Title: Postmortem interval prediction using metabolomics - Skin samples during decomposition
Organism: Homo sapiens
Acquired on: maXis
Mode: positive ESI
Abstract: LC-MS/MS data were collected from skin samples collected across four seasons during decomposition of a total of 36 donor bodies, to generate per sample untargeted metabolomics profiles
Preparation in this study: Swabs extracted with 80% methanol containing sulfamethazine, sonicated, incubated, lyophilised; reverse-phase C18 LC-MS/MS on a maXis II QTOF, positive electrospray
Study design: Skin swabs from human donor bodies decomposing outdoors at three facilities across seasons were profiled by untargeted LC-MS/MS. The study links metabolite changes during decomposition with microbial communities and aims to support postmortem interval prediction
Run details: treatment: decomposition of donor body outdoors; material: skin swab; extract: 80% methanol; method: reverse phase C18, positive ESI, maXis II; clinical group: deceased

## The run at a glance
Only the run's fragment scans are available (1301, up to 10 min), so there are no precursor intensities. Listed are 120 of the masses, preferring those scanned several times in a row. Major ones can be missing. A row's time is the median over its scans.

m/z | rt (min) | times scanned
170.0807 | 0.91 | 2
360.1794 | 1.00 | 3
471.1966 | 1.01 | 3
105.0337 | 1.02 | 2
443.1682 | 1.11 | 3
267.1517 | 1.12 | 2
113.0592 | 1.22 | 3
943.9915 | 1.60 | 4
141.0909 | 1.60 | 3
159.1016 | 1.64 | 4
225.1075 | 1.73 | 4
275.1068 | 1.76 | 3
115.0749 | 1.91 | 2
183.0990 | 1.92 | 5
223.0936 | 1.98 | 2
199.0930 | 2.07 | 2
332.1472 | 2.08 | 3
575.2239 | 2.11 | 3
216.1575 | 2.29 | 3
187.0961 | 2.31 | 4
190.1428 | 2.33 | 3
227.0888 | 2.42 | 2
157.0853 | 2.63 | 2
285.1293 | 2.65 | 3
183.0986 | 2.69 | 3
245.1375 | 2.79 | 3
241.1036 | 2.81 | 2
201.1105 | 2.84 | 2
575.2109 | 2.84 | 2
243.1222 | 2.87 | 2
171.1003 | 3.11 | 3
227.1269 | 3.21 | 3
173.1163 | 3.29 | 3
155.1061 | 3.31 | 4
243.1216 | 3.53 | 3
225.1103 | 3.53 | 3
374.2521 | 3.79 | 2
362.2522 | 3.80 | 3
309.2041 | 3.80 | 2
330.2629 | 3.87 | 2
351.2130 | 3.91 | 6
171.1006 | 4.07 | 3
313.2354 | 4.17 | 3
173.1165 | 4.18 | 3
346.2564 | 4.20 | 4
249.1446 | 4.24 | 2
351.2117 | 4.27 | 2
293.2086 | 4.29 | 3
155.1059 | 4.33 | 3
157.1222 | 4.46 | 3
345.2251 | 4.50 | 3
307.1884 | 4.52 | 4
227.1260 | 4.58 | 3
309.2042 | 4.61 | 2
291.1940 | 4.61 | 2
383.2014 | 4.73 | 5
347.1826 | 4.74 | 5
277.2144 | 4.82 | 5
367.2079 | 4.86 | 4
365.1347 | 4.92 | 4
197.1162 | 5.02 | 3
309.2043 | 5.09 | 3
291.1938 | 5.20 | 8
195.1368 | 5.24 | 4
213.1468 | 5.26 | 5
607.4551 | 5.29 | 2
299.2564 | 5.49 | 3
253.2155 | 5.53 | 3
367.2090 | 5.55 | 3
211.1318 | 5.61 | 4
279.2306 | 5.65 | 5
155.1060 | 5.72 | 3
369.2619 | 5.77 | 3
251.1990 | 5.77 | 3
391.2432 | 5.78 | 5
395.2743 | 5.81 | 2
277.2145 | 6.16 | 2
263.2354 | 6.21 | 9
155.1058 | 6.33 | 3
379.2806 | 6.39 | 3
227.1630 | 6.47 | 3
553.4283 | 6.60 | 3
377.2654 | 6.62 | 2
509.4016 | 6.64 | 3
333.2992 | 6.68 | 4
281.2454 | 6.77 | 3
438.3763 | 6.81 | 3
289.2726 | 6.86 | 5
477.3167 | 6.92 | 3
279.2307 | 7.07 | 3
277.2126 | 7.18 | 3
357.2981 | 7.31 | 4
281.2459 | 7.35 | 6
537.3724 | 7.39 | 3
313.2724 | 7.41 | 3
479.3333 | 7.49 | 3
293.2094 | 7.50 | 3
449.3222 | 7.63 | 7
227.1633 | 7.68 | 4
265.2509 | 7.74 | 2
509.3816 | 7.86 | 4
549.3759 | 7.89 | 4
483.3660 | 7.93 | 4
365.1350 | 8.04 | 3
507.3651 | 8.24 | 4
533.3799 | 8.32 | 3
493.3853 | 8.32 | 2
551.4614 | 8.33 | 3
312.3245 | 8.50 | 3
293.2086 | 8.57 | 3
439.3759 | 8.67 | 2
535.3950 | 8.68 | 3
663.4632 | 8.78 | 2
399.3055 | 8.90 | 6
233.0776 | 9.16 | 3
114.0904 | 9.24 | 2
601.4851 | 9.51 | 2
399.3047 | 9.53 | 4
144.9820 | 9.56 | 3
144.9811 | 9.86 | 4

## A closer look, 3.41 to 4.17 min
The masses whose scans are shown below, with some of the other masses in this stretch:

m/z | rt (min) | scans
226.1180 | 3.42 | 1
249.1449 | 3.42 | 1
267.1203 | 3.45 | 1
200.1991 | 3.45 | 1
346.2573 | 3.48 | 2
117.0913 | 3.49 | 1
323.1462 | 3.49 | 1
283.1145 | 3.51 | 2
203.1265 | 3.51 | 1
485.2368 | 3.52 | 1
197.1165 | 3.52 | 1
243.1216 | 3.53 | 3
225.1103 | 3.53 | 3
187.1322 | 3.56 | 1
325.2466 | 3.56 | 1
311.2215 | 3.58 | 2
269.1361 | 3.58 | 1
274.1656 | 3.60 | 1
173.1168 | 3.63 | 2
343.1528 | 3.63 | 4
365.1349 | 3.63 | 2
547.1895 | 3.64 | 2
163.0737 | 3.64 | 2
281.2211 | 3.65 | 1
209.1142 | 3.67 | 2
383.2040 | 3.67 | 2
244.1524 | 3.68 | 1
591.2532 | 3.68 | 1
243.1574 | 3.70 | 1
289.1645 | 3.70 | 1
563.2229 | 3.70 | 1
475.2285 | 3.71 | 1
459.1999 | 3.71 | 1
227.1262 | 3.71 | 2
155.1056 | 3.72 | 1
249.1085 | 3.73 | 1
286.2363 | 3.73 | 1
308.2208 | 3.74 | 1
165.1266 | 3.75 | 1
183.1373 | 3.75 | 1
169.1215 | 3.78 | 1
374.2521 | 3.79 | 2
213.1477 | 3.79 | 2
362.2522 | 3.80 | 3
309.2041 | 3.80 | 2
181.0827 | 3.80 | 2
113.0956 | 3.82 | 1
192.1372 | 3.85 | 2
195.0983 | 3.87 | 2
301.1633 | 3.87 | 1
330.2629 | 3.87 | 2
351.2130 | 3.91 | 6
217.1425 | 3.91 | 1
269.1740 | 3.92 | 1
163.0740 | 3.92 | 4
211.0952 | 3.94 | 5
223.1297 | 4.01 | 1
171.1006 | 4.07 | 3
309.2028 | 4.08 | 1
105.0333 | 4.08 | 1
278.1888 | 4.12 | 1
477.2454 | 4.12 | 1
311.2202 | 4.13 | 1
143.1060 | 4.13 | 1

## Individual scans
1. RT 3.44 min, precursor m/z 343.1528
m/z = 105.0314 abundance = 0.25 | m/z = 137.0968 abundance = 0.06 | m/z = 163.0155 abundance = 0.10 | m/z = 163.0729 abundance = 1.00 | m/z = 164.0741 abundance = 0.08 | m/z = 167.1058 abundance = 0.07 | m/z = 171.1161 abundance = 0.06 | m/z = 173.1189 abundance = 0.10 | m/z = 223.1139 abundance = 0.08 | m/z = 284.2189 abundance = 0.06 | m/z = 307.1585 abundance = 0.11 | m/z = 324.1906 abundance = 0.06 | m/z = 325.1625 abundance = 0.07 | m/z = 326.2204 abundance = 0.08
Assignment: Composition C20H23O5+; not identified further. Some main peaks are unassigned, so the spectrum may be mixed.

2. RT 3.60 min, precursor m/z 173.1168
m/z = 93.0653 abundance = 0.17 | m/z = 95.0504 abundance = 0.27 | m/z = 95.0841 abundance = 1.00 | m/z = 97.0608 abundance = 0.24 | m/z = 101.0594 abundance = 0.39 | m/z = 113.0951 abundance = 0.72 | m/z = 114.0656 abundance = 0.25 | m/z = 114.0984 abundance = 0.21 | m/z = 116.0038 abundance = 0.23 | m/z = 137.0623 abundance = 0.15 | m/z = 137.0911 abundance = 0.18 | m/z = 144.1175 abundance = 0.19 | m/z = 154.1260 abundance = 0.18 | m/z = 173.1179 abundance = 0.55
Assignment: Composition C9H17O3+; not identified further.
Annotated peaks:
m/z 95.0504 C6H7O+
m/z 95.0841 C7H11+
m/z 101.0594 C5H9O2+
m/z 113.0951 C7H13O+
m/z 173.1179 precursor
Chance of each structure for C9H16O3 [M+H]+:
(2,2,3-trimethyloxolan-3-yl) acetate, CC(=O)OC1(C)CCOC1(C)C 0.07
1-(2-methyloxolan-2-yl)ethyl acetate, CC(=O)OC(C)C1(C)CCCO1 0.06
CC(=O)OCCCC1OC1(C)C (in silico) 0.03
other 0.84

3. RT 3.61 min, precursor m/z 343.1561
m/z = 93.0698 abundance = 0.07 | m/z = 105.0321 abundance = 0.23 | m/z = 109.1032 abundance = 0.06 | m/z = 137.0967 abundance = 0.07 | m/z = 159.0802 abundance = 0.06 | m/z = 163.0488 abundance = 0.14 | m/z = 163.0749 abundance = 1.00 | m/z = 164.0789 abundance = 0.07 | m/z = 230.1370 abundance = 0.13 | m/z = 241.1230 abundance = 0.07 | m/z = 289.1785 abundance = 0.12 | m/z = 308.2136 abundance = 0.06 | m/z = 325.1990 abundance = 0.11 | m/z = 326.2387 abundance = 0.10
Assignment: [M+H]+ of C20H22O5; a weak lead is Di(propylene glycol) dibenzoate, CC(COCC(C)OC(=O)c1ccccc1)OC(=O)c1ccccc1 or something close to it.
Annotated peaks:
m/z 93.0698 C7H9+
m/z 105.0321 C7H5O+
m/z 137.0967 C9H13O+
m/z 159.0802 C11H11O+
m/z 163.0749 C10H11O2+
m/z 241.1230 C16H17O2+
Chance of each structure for C20H22O5 [M+H]+:
Di(propylene glycol) dibenzoate, CC(COCC(C)OC(=O)c1ccccc1)OC(=O)c1ccccc1 0.43
2-(2-benzoyloxypropoxy)propyl benzoate, CC(COC(=O)c1ccccc1)OCC(C)OC(=O)c1ccccc1 0.05
3-(3-benzoyloxypropoxy)propyl benzoate, O=C(OCCCOCCCOC(=O)c1ccccc1)c1ccccc1 0.04
other 0.48

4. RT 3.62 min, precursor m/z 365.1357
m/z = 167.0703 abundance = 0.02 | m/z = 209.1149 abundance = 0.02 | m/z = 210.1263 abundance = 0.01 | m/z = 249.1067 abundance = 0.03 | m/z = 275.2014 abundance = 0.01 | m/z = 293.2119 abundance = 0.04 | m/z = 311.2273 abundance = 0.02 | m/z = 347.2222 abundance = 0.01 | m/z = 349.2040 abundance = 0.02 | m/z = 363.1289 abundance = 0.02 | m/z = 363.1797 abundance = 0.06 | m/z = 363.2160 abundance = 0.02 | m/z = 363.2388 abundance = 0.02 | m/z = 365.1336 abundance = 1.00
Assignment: Composition C20H22NaO5+; not identified further. This ion alone may not settle the call.

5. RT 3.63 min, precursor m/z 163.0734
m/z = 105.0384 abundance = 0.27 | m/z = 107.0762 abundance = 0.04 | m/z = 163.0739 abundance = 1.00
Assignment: Best ion formula, uncertain: C10H11O2+. This scan alone may not settle the call.

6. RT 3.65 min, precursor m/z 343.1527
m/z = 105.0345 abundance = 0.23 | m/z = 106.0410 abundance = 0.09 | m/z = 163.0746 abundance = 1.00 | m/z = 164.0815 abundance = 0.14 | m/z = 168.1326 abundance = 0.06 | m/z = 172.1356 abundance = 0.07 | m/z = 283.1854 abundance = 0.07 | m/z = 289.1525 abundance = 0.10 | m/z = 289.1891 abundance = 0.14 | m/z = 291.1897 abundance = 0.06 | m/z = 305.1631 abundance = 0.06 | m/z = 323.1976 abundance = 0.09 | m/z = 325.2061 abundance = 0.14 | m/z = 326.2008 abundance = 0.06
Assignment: Tentatively Di(propylene glycol) dibenzoate, CC(COCC(C)OC(=O)c1ccccc1)OC(=O)c1ccccc1 (C20H22O5, [M+H]+).
Annotated peaks:
m/z 105.0345 C7H5O+
m/z 163.0746 C10H11O2+
Chance of each structure for C20H22O5 [M+H]+:
Di(propylene glycol) dibenzoate, CC(COCC(C)OC(=O)c1ccccc1)OC(=O)c1ccccc1 0.54
2-(2-benzoyloxypropoxy)propyl benzoate, CC(COC(=O)c1ccccc1)OCC(C)OC(=O)c1ccccc1 0.07
3-(3-benzoyloxypropoxy)propyl benzoate, O=C(OCCCOCCCOC(=O)c1ccccc1)c1ccccc1 0.05
other 0.34

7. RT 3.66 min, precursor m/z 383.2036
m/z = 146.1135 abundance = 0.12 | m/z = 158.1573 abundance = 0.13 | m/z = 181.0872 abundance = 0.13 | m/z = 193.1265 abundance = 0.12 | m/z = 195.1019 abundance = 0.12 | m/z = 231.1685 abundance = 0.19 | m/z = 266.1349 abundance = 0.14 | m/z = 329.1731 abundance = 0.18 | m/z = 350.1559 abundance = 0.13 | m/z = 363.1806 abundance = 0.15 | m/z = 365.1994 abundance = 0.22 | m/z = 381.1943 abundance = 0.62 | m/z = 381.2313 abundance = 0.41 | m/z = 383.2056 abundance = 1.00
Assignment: Precursor loses 3 H2O to 329.1731.

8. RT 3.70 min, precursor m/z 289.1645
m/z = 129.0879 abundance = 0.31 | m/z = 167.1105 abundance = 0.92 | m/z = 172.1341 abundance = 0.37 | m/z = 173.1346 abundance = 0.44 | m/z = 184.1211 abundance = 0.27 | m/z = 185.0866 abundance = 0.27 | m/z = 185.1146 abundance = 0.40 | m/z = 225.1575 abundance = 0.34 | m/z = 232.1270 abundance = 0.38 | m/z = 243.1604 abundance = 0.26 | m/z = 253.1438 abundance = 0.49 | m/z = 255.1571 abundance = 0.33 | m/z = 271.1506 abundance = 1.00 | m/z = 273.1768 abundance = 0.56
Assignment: Precursor loses 2 H2O to 253.1438, CH2O2 to 243.1604.

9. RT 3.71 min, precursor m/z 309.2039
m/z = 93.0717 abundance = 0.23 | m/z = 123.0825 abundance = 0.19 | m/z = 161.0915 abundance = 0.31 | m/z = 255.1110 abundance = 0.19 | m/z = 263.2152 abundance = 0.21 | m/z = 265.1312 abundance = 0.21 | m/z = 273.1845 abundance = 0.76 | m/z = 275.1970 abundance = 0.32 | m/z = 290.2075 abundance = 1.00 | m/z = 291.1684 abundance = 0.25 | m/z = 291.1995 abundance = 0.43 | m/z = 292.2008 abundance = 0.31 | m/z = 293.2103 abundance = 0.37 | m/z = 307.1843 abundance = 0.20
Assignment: Composition C18H29O4+; not identified further. This scan alone may not settle the call.

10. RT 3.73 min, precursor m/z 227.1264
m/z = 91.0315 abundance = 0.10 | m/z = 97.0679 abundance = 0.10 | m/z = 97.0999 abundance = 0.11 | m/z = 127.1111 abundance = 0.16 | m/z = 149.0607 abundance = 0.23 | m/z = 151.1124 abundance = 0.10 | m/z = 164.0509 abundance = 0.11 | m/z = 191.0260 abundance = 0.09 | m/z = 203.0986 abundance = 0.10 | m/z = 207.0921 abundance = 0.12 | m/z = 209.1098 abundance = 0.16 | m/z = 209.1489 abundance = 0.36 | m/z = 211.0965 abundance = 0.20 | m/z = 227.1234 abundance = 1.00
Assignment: Low-mass fragments fit 97.0999 C7H13+.

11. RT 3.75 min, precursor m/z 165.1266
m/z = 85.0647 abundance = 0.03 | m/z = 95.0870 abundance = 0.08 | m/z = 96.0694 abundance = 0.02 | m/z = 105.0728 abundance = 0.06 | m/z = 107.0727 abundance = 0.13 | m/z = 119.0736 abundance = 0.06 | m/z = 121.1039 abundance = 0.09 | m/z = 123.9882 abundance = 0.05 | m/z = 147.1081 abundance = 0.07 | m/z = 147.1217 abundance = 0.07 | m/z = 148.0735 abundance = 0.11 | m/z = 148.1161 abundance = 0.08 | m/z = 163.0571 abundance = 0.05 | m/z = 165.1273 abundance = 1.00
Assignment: Best ion formula, uncertain: C11H17O+. This scan alone may not settle the call.

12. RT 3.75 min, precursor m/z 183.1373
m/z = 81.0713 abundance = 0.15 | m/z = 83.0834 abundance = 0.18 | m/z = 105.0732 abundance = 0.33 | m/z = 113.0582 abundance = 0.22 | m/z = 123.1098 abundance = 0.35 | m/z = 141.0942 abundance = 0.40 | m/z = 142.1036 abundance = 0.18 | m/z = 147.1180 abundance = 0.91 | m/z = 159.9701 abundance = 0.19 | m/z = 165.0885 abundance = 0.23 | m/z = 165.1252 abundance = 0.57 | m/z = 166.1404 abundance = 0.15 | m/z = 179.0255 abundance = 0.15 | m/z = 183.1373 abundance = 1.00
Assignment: C11H19O2+; most likely C11H18O2 as [M+H]+. No structure assigned.

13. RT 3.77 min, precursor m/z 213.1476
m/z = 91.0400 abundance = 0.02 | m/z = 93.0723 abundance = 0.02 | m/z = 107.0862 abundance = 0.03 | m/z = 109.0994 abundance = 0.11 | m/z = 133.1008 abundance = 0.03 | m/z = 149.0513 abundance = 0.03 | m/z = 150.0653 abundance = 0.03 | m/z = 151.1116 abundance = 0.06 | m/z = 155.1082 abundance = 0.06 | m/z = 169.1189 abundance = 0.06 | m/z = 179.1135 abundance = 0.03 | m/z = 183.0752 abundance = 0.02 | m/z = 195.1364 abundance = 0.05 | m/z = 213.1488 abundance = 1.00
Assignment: Best ion formula, uncertain: C12H21O3+.

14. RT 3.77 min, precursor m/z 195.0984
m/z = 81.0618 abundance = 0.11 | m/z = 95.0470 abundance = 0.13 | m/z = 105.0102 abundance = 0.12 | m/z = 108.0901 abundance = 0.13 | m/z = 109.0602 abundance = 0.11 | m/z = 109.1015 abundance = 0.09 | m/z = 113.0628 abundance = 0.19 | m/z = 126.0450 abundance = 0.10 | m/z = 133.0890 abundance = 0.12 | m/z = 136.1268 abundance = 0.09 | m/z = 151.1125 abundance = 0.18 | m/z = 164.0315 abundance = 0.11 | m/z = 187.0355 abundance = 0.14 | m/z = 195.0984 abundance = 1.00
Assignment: Composition C9H16NaO3+; not identified further. This ion alone may not settle the call.

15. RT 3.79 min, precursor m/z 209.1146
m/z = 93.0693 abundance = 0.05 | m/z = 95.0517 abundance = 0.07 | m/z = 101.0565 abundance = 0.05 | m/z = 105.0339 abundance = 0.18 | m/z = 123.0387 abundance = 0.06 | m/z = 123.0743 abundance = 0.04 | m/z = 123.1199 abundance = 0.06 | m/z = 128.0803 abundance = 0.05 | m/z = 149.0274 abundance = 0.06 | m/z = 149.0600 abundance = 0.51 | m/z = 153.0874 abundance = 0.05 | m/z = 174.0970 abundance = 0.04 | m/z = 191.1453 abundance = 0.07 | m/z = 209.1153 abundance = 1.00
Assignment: Composition C12H17O3+; not identified further. This scan alone may not settle the call.
Annotated peaks:
m/z 93.0693 C7H9+
m/z 105.0339 C7H5O+
m/z 149.0600 C9H9O2+
m/z 209.1153 precursor

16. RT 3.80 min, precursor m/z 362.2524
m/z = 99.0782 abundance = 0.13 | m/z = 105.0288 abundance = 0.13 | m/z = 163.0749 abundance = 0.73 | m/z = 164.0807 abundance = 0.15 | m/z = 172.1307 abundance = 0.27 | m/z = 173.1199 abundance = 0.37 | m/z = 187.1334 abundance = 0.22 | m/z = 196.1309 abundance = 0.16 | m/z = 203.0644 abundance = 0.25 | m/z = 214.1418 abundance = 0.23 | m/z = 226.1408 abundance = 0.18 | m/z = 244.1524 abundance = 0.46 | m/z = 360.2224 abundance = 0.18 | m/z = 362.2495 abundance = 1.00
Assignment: Best ion formula, uncertain: C18H36NO6+. This spectrum alone may not be enough to confirm it.
Annotated peaks:
m/z 163.0749 C10H11O2+
m/z 187.1334 C10H19O3+
m/z 214.1418 C11H20NO3+
m/z 244.1524 C12H22NO4+

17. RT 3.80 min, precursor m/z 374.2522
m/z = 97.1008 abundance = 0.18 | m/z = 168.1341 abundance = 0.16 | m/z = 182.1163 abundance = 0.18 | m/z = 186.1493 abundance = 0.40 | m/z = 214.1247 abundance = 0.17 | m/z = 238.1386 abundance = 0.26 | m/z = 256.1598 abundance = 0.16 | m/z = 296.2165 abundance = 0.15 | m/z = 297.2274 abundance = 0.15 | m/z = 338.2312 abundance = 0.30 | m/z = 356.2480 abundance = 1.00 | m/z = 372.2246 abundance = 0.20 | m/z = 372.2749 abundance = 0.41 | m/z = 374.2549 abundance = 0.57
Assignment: Precursor loses 2 H2O to 338.2312. Low-mass fragments fit 97.1008 C7H13+.

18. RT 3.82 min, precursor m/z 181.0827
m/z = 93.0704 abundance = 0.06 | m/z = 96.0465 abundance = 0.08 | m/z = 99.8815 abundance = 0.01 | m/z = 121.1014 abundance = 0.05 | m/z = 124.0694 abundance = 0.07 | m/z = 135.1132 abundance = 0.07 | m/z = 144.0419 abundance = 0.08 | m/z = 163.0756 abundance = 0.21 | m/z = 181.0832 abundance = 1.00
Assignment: Best ion formula, uncertain: C6H9N6O+. This scan alone may not settle the call.

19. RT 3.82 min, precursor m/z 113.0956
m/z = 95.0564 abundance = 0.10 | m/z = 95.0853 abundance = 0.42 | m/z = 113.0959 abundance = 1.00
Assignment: C7H13O+; most likely C7H12O as [M+H]+. No structure assigned. This scan alone may not settle the call.
Annotated peaks:
m/z 95.0853 C7H11+
m/z 113.0959 precursor
Chance of each structure for C7H12O [M+H]+:
2-methylcyclohexanone, CC1CCCCC1=O 0.12
other 0.88

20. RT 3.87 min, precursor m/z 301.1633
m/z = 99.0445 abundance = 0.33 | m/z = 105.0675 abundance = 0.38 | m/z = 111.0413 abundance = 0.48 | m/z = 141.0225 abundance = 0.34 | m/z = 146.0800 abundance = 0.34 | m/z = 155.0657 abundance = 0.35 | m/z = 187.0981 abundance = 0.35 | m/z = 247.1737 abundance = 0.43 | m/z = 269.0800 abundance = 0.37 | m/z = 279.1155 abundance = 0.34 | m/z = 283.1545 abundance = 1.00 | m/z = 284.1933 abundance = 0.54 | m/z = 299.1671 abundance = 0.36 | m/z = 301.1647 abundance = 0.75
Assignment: Precursor loses H2O to 283.1545.

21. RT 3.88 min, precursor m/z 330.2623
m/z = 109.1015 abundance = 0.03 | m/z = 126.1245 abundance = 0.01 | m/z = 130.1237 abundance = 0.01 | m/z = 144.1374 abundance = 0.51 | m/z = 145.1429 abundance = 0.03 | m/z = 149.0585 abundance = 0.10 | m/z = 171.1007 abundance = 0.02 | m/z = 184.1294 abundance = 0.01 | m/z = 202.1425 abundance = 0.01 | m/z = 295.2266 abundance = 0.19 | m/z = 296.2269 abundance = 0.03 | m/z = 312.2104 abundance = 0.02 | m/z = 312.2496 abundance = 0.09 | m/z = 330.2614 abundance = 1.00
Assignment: C18H36NO4+; most likely C18H35NO4 as [M+H]+. No structure assigned.
Annotated peaks:
m/z 109.1015 C8H13+
m/z 144.1374 C8H18NO+
m/z 149.0585 C9H9O2+
m/z 295.2266 C18H31O3+
m/z 330.2614 precursor

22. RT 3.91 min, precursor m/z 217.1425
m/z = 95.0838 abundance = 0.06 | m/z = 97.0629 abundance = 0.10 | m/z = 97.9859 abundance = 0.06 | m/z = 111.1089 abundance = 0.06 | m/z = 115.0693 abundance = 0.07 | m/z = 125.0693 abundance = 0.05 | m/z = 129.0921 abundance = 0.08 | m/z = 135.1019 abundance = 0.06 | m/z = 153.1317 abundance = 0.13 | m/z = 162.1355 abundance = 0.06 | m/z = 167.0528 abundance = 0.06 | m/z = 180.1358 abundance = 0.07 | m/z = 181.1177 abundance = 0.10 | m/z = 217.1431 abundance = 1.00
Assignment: Best ion formula, uncertain: C11H21O4+. This scan alone may not settle the call.

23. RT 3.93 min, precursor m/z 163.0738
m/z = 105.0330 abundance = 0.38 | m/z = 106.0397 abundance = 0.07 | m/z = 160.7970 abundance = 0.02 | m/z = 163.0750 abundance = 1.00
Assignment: Best ion formula, uncertain: C10H11O2+. This scan alone may not settle the call.
Annotated peaks:
m/z 105.0330 C7H5O+
m/z 163.0750 precursor
Chance of each structure for C10H10O2 [M+H]+:
Benzoylacetone, CC(=O)CC(=O)c1ccccc1 0.33
Allyl benzoate, C=CCOC(=O)c1ccccc1 0.14
other 0.53

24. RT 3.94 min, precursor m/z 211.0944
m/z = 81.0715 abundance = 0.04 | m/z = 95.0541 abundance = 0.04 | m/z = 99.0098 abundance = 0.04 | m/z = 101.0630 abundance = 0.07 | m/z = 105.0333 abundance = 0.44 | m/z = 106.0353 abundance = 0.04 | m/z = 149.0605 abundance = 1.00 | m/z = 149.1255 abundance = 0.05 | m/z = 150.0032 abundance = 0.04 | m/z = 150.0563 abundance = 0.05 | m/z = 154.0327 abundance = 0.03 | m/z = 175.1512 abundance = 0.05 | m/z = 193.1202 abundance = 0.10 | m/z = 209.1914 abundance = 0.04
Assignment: Likely 2-(2-Hydroxyethoxy)ethyl benzoate, O=C(OCCOCCO)c1ccccc1 (C11H14O4, [M+H]+). Class: Benzene and substituted derivatives. This scan alone may not settle the call.
Annotated peaks:
m/z 105.0333 C7H5O+ benzoyl
m/z 149.0605 C9H9O2+ (*CCOC(=O)c1ccccc1)
Chance of each structure for C11H14O4 [M+H]+:
2-(2-Hydroxyethoxy)ethyl benzoate, O=C(OCCOCCO)c1ccccc1 0.77
other 0.23

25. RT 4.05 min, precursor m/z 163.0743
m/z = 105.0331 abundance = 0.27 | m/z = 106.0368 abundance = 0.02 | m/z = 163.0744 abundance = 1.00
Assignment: Composition C10H11O2+; not identified further.
Annotated peaks:
m/z 105.0331 C7H5O+
m/z 163.0744 precursor
Chance of each structure:
Allyl benzoate, C=CCOC(=O)c1ccccc1 as [M+H]+ 0.38
Benzoylacetone, CC(=O)CC(=O)c1ccccc1 as [M+H]+ 0.11
3-hydroxypropyl benzoate, O=C(OCCCO)c1ccccc1 as [M+H-H2O]+ 0.06
other 0.45

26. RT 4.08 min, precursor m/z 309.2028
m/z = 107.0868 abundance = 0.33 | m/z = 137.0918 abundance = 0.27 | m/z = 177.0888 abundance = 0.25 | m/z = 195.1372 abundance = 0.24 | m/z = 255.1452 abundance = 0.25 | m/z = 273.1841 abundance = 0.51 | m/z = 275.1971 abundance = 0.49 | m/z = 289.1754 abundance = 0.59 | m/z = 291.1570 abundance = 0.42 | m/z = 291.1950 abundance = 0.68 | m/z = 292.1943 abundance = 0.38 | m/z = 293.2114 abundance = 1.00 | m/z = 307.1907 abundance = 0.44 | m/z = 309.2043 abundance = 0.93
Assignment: Best ion formula, uncertain: C18H29O4+. This scan alone may not settle the call. Some main peaks are unassigned, so the spectrum may be mixed.

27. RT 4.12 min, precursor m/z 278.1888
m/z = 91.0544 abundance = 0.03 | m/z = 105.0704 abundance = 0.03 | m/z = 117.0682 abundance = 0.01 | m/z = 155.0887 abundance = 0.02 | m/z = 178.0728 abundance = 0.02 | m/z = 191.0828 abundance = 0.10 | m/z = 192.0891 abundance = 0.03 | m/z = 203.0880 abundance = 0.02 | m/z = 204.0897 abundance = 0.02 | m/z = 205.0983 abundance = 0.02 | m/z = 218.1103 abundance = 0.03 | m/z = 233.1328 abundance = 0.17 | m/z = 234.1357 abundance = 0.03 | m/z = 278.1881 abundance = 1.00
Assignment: Composition C20H24N+; not identified further. This scan alone may not settle the call.
Annotated peaks:
m/z 91.0544 C7H7+
m/z 105.0704 C8H9+
m/z 117.0682 C9H9+
m/z 233.1328 C18H17+
m/z 278.1881 precursor

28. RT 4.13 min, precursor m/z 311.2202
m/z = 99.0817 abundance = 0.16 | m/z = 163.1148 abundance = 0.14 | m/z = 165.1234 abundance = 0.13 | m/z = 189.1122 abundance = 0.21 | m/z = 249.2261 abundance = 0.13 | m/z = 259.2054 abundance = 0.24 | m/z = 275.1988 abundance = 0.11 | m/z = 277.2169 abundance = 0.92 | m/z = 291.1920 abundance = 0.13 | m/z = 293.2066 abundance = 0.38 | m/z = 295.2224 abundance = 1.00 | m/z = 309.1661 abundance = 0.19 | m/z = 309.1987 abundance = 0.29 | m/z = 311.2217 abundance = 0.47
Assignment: Composition C18H31O4+; not identified further. This scan alone may not settle the call.

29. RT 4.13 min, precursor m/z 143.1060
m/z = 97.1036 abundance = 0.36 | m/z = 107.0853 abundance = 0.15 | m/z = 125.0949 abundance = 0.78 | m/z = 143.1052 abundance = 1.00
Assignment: C8H15O2+; most likely C8H14O2 as [M+H]+. No structure assigned.
Annotated peaks:
m/z 107.0853 C8H11+
m/z 125.0949 C8H13O+
m/z 143.1052 precursor
Chance of each structure for C8H14O2 [M+H]+:
CCCC1CCCC(=O)O1 0.11
2-hydroxy-2,5,5-trimethylcyclopentan-1-one, CC1(C)CCC(C)(O)C1=O 0.04
gamma-Octanolactone, CCCCC1CCC(=O)O1 0.03
3,6-Octanedione, CCC(=O)CCC(=O)CC 0.03
other 0.79

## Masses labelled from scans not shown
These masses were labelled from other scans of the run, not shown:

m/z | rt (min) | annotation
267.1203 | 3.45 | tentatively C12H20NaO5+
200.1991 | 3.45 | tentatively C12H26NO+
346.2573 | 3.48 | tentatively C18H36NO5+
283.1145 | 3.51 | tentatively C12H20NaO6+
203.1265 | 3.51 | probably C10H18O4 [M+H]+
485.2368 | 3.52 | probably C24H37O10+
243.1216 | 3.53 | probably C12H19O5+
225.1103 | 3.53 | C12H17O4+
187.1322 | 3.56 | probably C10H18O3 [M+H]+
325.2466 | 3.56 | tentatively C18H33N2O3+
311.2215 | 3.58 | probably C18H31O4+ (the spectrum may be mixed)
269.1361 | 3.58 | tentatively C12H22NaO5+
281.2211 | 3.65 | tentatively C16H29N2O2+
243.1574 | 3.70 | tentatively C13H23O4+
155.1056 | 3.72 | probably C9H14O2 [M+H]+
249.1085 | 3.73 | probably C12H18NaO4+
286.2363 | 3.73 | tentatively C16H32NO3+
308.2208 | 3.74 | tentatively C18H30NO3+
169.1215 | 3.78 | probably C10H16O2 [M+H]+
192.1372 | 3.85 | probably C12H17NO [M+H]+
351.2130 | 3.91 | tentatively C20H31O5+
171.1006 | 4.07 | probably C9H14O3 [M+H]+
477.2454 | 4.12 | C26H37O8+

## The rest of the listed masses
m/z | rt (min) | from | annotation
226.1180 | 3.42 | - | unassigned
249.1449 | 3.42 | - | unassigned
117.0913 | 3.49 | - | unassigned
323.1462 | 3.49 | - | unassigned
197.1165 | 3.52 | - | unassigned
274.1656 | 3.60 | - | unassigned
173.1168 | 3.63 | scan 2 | C9H17O3+
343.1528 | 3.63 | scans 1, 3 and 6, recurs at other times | tentatively Di(propylene glycol) dibenzoate or an isomer, C20H22O5 [M+H]+, usually a lab contaminant (perhaps background, or a peak's tail)
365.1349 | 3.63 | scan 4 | probably C20H22NaO5+
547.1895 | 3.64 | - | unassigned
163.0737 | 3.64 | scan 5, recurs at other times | tentatively C10H11O2+ (perhaps background, or a peak's tail)
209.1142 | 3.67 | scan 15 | probably C12H17O3+
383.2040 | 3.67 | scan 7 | unassigned
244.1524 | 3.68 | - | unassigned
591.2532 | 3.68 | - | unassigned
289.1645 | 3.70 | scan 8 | unassigned
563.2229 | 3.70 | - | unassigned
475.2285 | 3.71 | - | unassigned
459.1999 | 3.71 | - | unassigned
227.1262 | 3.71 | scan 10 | unassigned
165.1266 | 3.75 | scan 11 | tentatively C11H17O+
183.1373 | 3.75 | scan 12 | probably C11H18O2 [M+H]+
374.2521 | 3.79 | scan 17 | unassigned
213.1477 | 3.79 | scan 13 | tentatively C12H21O3+
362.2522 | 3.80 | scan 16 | tentatively C18H36NO6+
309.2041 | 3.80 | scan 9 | probably C18H29O4+
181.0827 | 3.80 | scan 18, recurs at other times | tentatively C6H9N6O+ (perhaps background, or a peak's tail)
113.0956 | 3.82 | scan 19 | probably C7H12O [M+H]+
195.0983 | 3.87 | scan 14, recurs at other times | probably C9H16NaO3+ (perhaps background, or a peak's tail)
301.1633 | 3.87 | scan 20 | unassigned
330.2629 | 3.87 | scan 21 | probably C18H35NO4 [M+H]+
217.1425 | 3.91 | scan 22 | tentatively C11H21O4+
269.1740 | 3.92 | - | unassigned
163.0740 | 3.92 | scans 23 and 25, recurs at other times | tentatively C10H11O2+ (perhaps background, or a peak's tail)
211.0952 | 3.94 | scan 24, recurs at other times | likely 2-(2-Hydroxyethoxy)ethyl benzoate, C11H14O4 [M+H]+, usually a lab contaminant (perhaps background, or a peak's tail)
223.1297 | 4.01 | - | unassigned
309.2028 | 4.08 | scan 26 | tentatively C18H29O4+ (the spectrum may be mixed)
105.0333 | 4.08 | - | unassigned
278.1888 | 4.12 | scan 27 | probably C20H24N+
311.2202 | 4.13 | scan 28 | probably C18H31O4+
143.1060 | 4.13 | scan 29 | probably C8H14O2 [M+H]+